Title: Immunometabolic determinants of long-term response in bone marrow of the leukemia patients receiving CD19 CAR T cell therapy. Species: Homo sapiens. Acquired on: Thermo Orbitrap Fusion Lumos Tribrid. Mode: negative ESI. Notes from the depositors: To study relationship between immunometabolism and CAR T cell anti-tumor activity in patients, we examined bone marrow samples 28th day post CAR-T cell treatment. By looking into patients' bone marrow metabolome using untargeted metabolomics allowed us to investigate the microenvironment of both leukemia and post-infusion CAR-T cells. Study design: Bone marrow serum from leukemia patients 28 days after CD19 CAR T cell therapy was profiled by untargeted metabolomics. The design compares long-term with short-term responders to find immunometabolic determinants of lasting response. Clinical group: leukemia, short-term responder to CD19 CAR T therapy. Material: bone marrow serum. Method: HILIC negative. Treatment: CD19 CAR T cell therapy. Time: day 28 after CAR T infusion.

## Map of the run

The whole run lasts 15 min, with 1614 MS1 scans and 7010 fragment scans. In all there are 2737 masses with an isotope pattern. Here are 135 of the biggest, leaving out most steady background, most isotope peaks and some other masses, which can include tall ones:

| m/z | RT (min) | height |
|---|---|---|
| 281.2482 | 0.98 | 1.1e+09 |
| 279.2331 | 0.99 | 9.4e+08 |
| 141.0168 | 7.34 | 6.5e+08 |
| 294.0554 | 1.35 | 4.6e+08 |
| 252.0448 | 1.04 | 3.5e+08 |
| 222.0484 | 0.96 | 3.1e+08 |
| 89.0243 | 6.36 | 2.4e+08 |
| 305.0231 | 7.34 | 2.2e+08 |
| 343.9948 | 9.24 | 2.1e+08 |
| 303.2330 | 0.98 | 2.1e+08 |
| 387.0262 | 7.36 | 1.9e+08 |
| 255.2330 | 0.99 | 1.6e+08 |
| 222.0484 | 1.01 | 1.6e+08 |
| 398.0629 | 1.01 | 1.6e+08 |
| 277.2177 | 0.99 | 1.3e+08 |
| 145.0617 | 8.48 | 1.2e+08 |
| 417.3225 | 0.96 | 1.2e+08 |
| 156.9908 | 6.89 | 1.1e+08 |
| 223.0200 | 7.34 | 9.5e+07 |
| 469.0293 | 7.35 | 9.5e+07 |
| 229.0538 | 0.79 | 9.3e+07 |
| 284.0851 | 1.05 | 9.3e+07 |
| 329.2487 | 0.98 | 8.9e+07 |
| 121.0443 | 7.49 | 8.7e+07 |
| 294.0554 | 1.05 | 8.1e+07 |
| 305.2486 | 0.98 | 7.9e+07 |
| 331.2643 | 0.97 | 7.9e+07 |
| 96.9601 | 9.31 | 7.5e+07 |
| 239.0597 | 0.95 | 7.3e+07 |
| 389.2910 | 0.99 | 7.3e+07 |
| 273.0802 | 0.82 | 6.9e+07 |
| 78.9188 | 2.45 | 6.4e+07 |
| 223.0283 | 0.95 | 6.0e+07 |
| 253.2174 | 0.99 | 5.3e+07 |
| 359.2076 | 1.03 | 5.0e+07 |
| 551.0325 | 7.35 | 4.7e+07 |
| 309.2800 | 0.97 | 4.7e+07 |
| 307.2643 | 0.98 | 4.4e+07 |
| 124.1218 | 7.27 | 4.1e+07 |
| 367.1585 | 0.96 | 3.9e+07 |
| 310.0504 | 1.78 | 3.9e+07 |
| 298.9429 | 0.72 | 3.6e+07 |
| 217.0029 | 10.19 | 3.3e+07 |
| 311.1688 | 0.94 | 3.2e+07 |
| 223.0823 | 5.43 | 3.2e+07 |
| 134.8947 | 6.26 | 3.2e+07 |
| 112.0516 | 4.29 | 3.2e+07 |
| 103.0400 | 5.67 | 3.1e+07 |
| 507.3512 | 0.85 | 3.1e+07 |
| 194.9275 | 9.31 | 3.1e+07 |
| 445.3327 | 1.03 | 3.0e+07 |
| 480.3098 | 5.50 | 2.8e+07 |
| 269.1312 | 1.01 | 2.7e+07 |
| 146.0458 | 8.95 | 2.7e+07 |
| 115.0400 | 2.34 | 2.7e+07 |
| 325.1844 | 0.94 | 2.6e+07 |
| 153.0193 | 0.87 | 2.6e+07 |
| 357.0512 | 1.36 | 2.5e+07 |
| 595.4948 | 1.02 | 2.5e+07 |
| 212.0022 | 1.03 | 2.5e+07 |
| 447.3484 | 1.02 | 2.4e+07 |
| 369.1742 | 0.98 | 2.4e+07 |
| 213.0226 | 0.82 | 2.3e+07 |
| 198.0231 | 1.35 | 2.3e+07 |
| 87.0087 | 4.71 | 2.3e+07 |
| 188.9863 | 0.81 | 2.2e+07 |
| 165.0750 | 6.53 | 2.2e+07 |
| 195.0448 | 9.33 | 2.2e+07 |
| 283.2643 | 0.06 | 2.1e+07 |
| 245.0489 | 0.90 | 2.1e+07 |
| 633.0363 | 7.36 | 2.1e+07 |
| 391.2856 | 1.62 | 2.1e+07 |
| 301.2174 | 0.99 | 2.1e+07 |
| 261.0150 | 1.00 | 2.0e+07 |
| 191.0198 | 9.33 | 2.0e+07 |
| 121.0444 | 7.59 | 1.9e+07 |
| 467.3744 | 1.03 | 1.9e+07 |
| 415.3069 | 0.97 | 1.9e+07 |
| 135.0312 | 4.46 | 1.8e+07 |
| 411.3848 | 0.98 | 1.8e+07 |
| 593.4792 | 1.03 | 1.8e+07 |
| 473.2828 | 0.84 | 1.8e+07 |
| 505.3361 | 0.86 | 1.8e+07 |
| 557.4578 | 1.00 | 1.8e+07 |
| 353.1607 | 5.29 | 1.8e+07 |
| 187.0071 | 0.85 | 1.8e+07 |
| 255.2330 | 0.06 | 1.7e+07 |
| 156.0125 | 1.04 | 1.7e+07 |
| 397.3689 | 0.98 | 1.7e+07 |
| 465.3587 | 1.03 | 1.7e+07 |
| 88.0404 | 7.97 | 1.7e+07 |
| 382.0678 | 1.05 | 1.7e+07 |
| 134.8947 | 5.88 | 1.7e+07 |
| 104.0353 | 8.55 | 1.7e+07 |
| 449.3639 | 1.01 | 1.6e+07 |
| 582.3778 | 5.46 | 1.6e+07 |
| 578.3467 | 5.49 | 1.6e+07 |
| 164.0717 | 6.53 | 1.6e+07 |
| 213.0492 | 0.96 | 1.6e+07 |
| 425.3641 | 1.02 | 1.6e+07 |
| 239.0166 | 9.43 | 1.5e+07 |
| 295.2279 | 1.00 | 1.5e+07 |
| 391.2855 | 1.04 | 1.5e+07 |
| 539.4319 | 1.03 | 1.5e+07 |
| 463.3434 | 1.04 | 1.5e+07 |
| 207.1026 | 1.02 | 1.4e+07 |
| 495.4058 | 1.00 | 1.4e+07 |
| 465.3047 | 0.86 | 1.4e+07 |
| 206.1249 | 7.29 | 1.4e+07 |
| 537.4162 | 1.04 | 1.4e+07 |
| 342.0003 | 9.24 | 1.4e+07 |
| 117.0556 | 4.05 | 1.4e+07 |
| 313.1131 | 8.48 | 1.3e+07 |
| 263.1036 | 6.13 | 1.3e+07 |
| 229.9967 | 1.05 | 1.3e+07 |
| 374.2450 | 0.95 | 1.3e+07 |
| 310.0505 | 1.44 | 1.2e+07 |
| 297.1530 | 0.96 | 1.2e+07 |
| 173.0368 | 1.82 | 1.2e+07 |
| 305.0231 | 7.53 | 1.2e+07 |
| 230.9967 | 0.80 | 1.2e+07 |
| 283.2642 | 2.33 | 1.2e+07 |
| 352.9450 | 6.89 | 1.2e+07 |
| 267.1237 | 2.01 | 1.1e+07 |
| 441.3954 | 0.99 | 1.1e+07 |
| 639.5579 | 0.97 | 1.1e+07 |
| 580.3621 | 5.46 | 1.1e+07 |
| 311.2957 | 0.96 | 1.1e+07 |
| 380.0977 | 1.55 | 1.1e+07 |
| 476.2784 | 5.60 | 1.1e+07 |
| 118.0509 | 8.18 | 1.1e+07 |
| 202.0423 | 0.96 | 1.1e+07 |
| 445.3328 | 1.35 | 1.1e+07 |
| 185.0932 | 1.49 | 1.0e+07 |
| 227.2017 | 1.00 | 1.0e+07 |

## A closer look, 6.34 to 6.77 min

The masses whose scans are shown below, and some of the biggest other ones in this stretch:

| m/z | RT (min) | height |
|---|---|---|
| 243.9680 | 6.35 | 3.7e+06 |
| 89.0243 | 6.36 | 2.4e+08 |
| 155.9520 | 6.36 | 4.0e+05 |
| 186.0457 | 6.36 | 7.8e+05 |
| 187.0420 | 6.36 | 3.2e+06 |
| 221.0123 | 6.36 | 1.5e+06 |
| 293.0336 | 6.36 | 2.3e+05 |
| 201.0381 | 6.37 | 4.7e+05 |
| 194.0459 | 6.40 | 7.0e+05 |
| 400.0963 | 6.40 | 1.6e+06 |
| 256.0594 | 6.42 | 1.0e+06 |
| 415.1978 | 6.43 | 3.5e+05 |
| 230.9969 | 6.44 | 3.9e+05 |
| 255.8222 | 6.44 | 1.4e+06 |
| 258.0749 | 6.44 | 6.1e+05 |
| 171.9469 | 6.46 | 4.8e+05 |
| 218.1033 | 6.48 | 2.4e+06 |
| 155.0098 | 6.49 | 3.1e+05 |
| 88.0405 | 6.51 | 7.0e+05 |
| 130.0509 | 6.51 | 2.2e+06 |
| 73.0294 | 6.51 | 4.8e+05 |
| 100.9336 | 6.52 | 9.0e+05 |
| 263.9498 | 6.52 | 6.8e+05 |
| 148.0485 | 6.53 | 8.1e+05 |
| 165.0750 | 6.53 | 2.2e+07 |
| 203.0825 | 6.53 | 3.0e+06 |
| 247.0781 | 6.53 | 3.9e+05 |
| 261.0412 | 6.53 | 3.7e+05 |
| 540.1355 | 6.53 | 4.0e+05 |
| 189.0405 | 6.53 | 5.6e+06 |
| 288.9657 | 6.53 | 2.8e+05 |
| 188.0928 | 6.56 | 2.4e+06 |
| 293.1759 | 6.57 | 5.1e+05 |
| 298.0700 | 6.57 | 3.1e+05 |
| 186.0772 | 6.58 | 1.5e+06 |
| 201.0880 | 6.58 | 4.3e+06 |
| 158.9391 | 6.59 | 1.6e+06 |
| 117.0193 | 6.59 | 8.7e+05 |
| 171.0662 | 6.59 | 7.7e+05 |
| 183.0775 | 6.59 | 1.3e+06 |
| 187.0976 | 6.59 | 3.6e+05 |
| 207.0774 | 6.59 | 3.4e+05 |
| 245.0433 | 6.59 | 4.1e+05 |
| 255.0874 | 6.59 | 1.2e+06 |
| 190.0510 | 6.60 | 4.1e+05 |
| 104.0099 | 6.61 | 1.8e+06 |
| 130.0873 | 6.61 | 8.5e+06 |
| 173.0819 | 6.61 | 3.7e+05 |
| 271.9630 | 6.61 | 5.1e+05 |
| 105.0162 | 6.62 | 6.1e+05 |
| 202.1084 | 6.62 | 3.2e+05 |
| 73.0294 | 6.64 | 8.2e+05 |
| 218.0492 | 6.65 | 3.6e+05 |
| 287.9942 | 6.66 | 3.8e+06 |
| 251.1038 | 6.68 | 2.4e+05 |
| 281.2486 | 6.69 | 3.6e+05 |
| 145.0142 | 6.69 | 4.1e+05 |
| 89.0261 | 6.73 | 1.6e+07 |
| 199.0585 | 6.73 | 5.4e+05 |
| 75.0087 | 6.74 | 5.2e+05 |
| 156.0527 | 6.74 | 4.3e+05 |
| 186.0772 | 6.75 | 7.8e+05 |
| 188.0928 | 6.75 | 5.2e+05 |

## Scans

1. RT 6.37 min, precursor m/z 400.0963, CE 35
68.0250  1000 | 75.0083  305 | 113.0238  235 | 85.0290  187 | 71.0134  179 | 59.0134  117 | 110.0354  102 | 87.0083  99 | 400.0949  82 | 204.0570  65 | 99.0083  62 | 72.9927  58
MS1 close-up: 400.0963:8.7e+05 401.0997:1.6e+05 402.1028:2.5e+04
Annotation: Ion C16H16F2N3O7-, likely [M-H]- of C16H17F2N3O7; structure open. Class: Organooxygen compounds.
Structure candidates for C16H17F2N3O7 [M-H]-, most likely first: O=C(O)C1OC(OC(Cn2cncn2)c2ccc(F)cc2F)C(O)C(O)C1O (in silico) (0.22); none of these (0.78)
Peaks: 400.0949 = C16H16F2N3O7- (precursor); 204.0570 = C10H7FN3O-; 113.0238 = C5H5O3-; 110.0354 = C4H4N3O-; 99.0083 = C4H3O3-; 87.0083 = C3H3O3-; 85.0290 = C4H5O2-; 75.0083 = C2H3O3-; 72.9927 = C2HO3-; 71.0134 = C3H3O2-; 59.0134 = C2H3O2-

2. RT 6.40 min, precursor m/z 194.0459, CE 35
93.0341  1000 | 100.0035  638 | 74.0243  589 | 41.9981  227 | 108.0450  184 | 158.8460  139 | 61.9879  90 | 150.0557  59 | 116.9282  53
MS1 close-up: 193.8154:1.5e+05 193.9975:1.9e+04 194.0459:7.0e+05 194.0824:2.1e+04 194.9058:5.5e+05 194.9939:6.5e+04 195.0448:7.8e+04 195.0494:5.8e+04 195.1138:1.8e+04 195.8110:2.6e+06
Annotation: Ion formula C9H8NO4-; adduct and structure open.
Peaks: 150.0557 = C8H8NO2-; 108.0450 = C6H6NO-; 100.0035 = C3H2NO3-; 93.0341 = C6H5O-; 74.0243 = C2H4NO2-; 41.9981 = CNO-

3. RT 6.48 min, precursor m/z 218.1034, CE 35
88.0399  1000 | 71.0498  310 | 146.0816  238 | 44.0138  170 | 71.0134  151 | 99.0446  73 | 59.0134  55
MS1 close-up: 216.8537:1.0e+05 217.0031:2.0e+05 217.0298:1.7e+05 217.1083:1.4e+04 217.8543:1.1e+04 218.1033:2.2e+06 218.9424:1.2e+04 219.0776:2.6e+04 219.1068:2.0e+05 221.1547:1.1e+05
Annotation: C9H17NO5, seen as [M-H]-. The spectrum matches pantothenic acid, CC(C)(CO)C(O)C(=O)NCCC(=O)O (MSI level 2).
Peaks: 146.0816 = C6H12NO3-; 99.0446 = C5H7O2-; 88.0399 = C3H6NO2-; 71.0498 = C4H7O-; 71.0134 = C3H3O2-; 59.0134 = C2H3O2- acetate or sugar cross-ring ion; 44.0138 = CH2NO-

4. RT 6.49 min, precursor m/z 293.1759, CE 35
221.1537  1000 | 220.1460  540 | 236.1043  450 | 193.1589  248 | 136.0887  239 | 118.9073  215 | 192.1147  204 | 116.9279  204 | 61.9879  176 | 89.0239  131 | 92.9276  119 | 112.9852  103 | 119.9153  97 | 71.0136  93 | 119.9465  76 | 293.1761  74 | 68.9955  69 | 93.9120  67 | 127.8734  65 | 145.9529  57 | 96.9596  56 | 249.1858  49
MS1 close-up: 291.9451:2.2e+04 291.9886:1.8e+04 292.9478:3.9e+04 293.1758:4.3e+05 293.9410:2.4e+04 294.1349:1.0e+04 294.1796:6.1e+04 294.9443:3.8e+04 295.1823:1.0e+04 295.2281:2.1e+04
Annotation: Ion formula C17H25O4-; adduct and structure open.
Peaks: 293.1761 = C17H25O4- (precursor); 236.1043 = C13H16O4-•; 221.1537 = C14H21O2-; 220.1460 = C14H20O2-•; 193.1589 = C13H21O-; 192.1147 = C12H16O2-•; 136.0887 = C9H12O-•; 89.0239 = C3H5O3-; 71.0136 = C3H3O2-

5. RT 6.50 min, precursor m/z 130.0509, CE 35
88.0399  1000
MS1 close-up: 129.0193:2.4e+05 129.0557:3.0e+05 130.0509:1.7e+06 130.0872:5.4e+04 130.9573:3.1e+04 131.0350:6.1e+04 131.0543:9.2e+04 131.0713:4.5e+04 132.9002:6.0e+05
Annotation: Ion formula C5H8NO3-; adduct and structure open.
Peaks: 88.0399 = C3H6NO2-

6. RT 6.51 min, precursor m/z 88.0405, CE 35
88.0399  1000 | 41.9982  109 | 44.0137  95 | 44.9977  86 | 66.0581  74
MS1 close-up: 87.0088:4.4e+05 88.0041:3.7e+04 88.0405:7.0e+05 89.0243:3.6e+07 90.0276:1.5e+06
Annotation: Comes out with scan 3, whose fragments include this mass, so it may be a piece formed before the scan. From this scan alone: Ion formula C3H6NO2-; adduct and structure open. May be an in-source fragment.
Peaks: 88.0399 = C3H6NO2- (precursor); 44.9977 = CHO2-; 44.0137 = CH2NO-; 41.9982 = CNO-

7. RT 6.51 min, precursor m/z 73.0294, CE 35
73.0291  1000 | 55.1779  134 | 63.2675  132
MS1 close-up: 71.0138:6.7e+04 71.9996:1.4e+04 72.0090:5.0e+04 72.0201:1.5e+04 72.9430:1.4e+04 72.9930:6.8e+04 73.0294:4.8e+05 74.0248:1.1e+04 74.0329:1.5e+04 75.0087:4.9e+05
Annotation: Ion formula probably C3H5O2-. This scan alone may not settle the call.

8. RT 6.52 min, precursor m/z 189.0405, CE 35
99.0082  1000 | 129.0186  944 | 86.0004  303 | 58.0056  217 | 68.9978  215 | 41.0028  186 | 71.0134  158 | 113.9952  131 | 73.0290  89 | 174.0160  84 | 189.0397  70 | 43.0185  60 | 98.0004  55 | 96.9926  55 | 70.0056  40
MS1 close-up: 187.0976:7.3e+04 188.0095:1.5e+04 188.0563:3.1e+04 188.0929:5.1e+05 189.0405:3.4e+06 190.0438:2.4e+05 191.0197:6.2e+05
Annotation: Ion formula C7H9O6-; adduct and structure open. This scan alone may not settle the call.
Peaks: 189.0397 = C7H9O6- (precursor); 129.0186 = C5H5O4-; 113.9952 = C4H2O4-•; 99.0082 = C4H3O3-; 96.9926 = C4HO3-; 73.0290 = C3H5O2-; 71.0134 = C3H3O2-; 68.9978 = C3HO2-; 43.0185 = C2H3O-; 41.0028 = C2HO-

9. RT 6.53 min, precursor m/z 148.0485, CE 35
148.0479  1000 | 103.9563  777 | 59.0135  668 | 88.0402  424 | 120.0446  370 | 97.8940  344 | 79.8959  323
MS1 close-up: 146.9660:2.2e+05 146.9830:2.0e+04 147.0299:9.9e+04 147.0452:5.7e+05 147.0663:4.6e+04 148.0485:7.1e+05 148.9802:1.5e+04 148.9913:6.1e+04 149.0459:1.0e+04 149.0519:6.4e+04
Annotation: Ion formula probably C9H7O2-. The selected precursor is its M+1 isotope peak.

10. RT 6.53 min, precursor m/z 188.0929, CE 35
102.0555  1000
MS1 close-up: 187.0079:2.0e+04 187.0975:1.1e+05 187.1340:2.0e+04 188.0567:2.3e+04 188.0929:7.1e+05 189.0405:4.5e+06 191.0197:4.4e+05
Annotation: Ion C8H14NO4-, likely [M-H]- of C8H15NO4; structure open. Class: Carboxylic acids and derivatives.
Peaks: 102.0555 = C4H8NO2-

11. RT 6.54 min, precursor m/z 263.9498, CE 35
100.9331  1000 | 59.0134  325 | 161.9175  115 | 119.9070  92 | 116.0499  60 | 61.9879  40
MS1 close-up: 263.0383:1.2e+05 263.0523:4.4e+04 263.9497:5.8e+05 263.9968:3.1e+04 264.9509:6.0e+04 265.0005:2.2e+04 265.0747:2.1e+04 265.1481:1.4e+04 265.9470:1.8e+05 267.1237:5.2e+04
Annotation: Reads as inorganic or metal-containing ion.

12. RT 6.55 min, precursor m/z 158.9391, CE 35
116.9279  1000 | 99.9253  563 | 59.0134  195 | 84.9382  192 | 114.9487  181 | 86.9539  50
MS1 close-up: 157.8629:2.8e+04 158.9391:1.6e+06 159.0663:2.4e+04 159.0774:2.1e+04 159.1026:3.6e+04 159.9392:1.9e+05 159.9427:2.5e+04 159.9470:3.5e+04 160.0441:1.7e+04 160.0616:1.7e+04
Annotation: Reads as inorganic or metal-containing ion.

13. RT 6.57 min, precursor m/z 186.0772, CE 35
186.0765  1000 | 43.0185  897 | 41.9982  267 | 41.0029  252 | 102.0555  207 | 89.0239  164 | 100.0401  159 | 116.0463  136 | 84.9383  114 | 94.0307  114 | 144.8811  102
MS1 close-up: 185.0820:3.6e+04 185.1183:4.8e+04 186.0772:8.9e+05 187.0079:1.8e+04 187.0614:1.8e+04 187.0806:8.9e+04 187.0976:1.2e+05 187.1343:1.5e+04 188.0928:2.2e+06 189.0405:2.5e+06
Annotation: Ion C8H12NO4-, likely [M-H]- of C8H13NO4; structure open.
Peaks: 186.0765 = C8H12NO4- (precursor); 102.0555 = C4H8NO2-; 100.0401 = C4H6NO2-; 89.0239 = C3H5O3-; 43.0185 = C2H3O-; 41.9982 = CNO-; 41.0029 = C2HO-

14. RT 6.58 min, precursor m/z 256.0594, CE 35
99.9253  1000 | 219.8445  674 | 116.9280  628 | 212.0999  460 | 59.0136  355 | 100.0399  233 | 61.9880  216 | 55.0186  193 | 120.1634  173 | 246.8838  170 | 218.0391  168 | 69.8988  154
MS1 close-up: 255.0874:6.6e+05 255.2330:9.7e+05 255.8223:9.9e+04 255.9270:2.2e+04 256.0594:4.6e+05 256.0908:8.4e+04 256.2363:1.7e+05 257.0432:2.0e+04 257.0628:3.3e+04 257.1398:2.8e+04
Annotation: Ion formula probably C8H15ClNO6-. Some main peaks are unassigned, so the spectrum may be mixed.

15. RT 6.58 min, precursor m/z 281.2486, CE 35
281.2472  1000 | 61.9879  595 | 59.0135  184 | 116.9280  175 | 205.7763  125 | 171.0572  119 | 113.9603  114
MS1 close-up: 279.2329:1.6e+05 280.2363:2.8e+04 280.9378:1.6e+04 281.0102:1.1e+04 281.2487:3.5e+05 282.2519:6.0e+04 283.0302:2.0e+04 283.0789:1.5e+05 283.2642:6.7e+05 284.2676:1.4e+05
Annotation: Ion formula probably C18H33O2-. This scan alone may not settle the call.

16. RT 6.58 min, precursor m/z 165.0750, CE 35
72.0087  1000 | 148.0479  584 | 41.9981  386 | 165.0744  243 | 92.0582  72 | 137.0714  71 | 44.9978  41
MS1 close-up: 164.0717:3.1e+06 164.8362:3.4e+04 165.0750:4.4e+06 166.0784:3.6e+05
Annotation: [M-H]- of C9H11NO2, probably Phenylalanine, NC(Cc1ccccc1)C(=O)O. The selected precursor is its M+1 isotope peak.

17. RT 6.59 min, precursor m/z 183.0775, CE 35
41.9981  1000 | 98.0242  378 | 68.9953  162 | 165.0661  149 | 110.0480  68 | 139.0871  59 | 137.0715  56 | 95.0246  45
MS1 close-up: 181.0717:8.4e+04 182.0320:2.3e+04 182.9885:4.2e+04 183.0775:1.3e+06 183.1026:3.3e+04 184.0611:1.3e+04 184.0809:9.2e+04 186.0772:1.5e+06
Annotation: Ion formula C8H11N2O3-; adduct and structure open.
Peaks: 165.0661 = C8H9N2O2-; 139.0871 = C7H11N2O-; 137.0715 = C7H9N2O-; 98.0242 = C4H4NO2-; 95.0246 = C4H3N2O-; 41.9981 = CNO-

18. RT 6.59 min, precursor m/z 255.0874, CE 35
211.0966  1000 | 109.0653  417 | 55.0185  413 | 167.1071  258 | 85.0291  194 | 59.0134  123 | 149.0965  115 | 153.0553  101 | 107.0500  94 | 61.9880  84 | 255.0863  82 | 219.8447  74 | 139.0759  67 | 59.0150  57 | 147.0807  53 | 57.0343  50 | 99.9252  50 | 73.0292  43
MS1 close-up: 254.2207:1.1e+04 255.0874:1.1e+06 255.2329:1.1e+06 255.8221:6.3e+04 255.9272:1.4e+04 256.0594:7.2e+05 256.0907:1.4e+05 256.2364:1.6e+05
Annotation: Ion C12H15O6-, likely [M-H]- of C12H16O6; structure open.
Structure candidates for C12H16O6 [M-H]-, most likely first: CCC(O)c1oc(CCC(=O)O)c(C(=O)O)c1C (0.08); Paralactonic acid D, CC1C=C(CCC(=O)O)C(=O)OC1CCC(=O)O (0.04); Threo-Telfairic acid, CCC(=CC=CC(C(=O)O)C(C)C(=O)O)C(=O)O (0.04); none of these (0.84)
Peaks: 255.0863 = C12H15O6- (precursor); 211.0966 = C11H15O4-; 167.1071 = C10H15O2-; 153.0553 = C8H9O3-; 149.0965 = C10H13O-; 147.0807 = C10H11O-; 139.0759 = C8H11O2-; 109.0653 = C7H9O-; 107.0500 = C7H7O-; 85.0291 = C4H5O2-; 73.0292 = C3H5O2-; 59.0134 = C2H3O2-; 57.0343 = C3H5O-; 55.0185 = C3H3O-

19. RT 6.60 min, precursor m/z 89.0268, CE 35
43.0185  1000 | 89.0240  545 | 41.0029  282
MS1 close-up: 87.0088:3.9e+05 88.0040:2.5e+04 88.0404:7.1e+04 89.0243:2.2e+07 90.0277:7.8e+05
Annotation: Formula: undetermined. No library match.

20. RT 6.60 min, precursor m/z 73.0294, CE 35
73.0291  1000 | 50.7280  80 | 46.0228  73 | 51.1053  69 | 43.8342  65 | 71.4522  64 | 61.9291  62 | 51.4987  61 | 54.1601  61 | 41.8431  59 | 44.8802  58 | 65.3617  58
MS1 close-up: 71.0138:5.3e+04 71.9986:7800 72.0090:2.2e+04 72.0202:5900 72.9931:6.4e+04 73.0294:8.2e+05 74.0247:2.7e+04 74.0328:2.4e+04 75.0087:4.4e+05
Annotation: Ion formula probably C3H5O2-. This scan alone may not settle the call.

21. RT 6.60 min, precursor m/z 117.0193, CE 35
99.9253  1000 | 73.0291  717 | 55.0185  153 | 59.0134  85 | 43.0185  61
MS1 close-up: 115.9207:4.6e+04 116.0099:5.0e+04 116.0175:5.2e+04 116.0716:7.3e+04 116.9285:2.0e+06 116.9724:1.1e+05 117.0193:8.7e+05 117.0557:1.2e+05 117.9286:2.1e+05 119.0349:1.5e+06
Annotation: Ion formula C4H5O4-; adduct and structure open. The spectrum may be mixed.

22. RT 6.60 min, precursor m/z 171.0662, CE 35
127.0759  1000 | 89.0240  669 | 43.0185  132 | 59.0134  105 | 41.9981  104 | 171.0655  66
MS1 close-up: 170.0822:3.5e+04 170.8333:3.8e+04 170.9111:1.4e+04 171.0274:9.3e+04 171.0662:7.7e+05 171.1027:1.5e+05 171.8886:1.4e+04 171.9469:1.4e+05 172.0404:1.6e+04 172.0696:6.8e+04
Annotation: Ion C8H11O4-, likely [M-H]- of C8H12O4; structure open.
Structure candidates for C8H12O4 [M-H]-, most likely first: 3-ethyl-3,6-dimethyl-1,4-dioxane-2,5-dione, CCC1(C)OC(=O)C(C)OC1=O (0.08); 3-methyl-6-propyl-1,4-dioxane-2,5-dione, CCCC1OC(=O)C(C)OC1=O (0.04); none of these (0.88)
Peaks: 171.0655 = C8H11O4- (precursor); 127.0759 = C7H11O2-; 89.0240 = C3H5O3-; 59.0134 = C2H3O2-; 43.0185 = C2H3O-

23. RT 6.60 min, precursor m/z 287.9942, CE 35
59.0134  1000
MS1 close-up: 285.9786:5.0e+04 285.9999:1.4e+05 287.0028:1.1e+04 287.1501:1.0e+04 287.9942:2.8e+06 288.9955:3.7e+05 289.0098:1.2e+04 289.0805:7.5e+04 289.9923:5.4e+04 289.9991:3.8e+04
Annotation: Low-mass fragments fit 59.0134 C2H3O2-. Candidate ion formulas, none certain: C8H8N3O5P2-, score 0.24. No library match.

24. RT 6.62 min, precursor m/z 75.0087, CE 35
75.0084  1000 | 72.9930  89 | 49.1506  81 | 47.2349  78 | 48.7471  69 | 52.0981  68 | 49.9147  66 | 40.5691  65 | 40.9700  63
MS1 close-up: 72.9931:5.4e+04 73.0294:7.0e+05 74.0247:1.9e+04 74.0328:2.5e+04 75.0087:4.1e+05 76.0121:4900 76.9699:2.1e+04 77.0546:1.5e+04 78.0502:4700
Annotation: Ion C2H3O3-, likely [M-H]- of C2H4O3; structure open.

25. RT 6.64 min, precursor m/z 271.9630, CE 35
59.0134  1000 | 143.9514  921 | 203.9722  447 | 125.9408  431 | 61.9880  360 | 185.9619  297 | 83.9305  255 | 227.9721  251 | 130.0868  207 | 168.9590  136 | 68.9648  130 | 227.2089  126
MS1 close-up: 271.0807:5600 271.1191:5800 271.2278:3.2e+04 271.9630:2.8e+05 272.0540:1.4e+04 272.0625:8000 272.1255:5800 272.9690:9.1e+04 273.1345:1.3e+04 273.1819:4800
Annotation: Reads as inorganic or metal-containing ion.

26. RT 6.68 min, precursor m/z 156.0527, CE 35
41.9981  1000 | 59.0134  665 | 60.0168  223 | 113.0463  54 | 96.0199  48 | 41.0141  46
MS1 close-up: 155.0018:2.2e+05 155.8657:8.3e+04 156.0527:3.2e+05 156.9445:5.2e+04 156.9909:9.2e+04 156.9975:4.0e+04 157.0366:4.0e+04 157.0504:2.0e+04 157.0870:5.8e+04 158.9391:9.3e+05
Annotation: Ion C4H6N5O2-, likely [M-H]- of C4H7N5O2; structure open.
Structure candidates for C4H7N5O2 [M-H]-, most likely first: 5-guanidinohydantoin, N=C(N)NC1NC(=O)NC1=O (0.06); 2,4-diamino-5-hydroxyimino-1,2-dihydropyrimidin-6-one, NC1=NC(N)NC(=O)C1=NO (0.05); none of these (0.89)
Peaks: 96.0199 = C3H2N3O-; 41.9981 = CNO-

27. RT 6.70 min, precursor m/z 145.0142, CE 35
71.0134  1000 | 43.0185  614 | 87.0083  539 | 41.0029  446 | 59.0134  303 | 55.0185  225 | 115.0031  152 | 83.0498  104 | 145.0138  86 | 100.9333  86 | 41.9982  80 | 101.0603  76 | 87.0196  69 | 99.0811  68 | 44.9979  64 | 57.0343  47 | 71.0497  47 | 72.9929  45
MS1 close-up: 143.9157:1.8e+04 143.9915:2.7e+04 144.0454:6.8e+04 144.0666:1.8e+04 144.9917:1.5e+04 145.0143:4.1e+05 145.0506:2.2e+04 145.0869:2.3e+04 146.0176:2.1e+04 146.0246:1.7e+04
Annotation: Ion formula C5H5O5-; adduct and structure open.
Peaks: 145.0138 = C5H5O5- (precursor); 115.0031 = C4H3O4-; 87.0083 = C3H3O3-; 72.9929 = C2HO3-; 71.0134 = C3H3O2-; 59.0134 = C2H3O2-; 57.0343 = C3H5O-; 55.0185 = C3H3O-; 44.9979 = CHO2-; 43.0185 = C2H3O-; 41.0029 = C2HO-

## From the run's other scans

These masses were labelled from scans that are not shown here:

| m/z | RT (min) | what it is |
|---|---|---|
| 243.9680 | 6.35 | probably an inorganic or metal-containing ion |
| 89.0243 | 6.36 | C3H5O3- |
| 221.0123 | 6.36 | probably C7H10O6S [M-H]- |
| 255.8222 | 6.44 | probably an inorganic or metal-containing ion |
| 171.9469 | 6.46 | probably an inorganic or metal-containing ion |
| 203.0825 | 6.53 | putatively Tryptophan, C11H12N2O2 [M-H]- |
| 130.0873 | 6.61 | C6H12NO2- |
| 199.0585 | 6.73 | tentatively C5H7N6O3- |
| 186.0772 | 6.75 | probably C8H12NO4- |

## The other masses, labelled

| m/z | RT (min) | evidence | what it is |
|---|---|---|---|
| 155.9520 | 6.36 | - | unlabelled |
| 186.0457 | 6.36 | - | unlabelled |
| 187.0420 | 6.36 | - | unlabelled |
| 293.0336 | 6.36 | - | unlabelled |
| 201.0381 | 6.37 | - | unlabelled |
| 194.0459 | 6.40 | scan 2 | C9H8NO4- |
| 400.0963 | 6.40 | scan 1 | probably C16H17F2N3O7 [M-H]- |
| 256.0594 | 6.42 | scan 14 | tentatively C8H15ClNO6- (the spectrum may be mixed) |
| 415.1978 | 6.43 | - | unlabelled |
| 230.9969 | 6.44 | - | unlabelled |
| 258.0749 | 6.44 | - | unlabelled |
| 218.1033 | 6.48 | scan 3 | putatively pantothenic acid, C9H17NO5 [M-H]- |
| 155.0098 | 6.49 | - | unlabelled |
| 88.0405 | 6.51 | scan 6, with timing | C3H6NO2-, probably an in-source fragment of the molecule that gives 218.1033 (putatively pantothenic acid) |
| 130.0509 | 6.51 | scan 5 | C5H8NO3- |
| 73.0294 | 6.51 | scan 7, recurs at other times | tentatively C3H5O2- (perhaps background, or a peak's tail) |
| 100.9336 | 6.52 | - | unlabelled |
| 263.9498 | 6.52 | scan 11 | probably an inorganic or metal-containing ion |
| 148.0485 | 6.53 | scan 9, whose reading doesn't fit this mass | unlabelled |
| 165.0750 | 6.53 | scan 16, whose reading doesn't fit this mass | unlabelled |
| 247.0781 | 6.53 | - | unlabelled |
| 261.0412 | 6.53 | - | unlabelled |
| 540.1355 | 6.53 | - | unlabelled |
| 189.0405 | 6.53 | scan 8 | probably C7H9O6- |
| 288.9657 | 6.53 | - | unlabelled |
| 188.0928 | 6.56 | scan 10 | probably C8H15NO4 [M-H]- |
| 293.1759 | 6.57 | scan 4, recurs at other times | C17H25O4- (perhaps background, or a peak's tail) |
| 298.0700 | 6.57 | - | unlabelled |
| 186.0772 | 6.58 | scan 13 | probably C8H13NO4 [M-H]- |
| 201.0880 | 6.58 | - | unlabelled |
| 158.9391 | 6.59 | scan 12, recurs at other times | probably an inorganic or metal-containing ion (perhaps background, or a peak's tail) |
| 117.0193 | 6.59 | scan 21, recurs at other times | probably C4H5O4- (the spectrum may be mixed) (perhaps background, or a peak's tail) |
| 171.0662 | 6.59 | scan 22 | probably C8H12O4 [M-H]- |
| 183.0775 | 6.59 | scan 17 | C8H11N2O3- |
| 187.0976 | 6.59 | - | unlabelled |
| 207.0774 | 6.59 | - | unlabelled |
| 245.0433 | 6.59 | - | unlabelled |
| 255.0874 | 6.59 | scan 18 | probably C12H16O6 [M-H]- |
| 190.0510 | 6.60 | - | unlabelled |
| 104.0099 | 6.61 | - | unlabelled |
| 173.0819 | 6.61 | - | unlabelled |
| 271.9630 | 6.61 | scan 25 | probably an inorganic or metal-containing ion |
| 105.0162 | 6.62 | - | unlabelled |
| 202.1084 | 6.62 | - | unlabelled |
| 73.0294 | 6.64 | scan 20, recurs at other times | tentatively C3H5O2- (perhaps background, or a peak's tail) |
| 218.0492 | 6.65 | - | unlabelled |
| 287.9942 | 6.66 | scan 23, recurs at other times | unlabelled (perhaps background, or a peak's tail) |
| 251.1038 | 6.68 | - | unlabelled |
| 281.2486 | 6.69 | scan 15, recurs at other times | tentatively C18H33O2- (perhaps background, or a peak's tail) |
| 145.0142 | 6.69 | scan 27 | C5H5O5- |
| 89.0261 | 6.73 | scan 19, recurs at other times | unlabelled (perhaps background, or a peak's tail) |
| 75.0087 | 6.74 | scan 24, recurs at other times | probably C2H4O3 [M-H]- (perhaps background, or a peak's tail) |
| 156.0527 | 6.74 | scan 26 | probably C4H7N5O2 [M-H]- |
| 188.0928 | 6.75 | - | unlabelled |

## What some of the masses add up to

- At 6.48 min, 2 masses probably come from one molecule, putatively pantothenic acid (C9H17NO5): 218.1033 [M-H]- and 88.0405 fragment.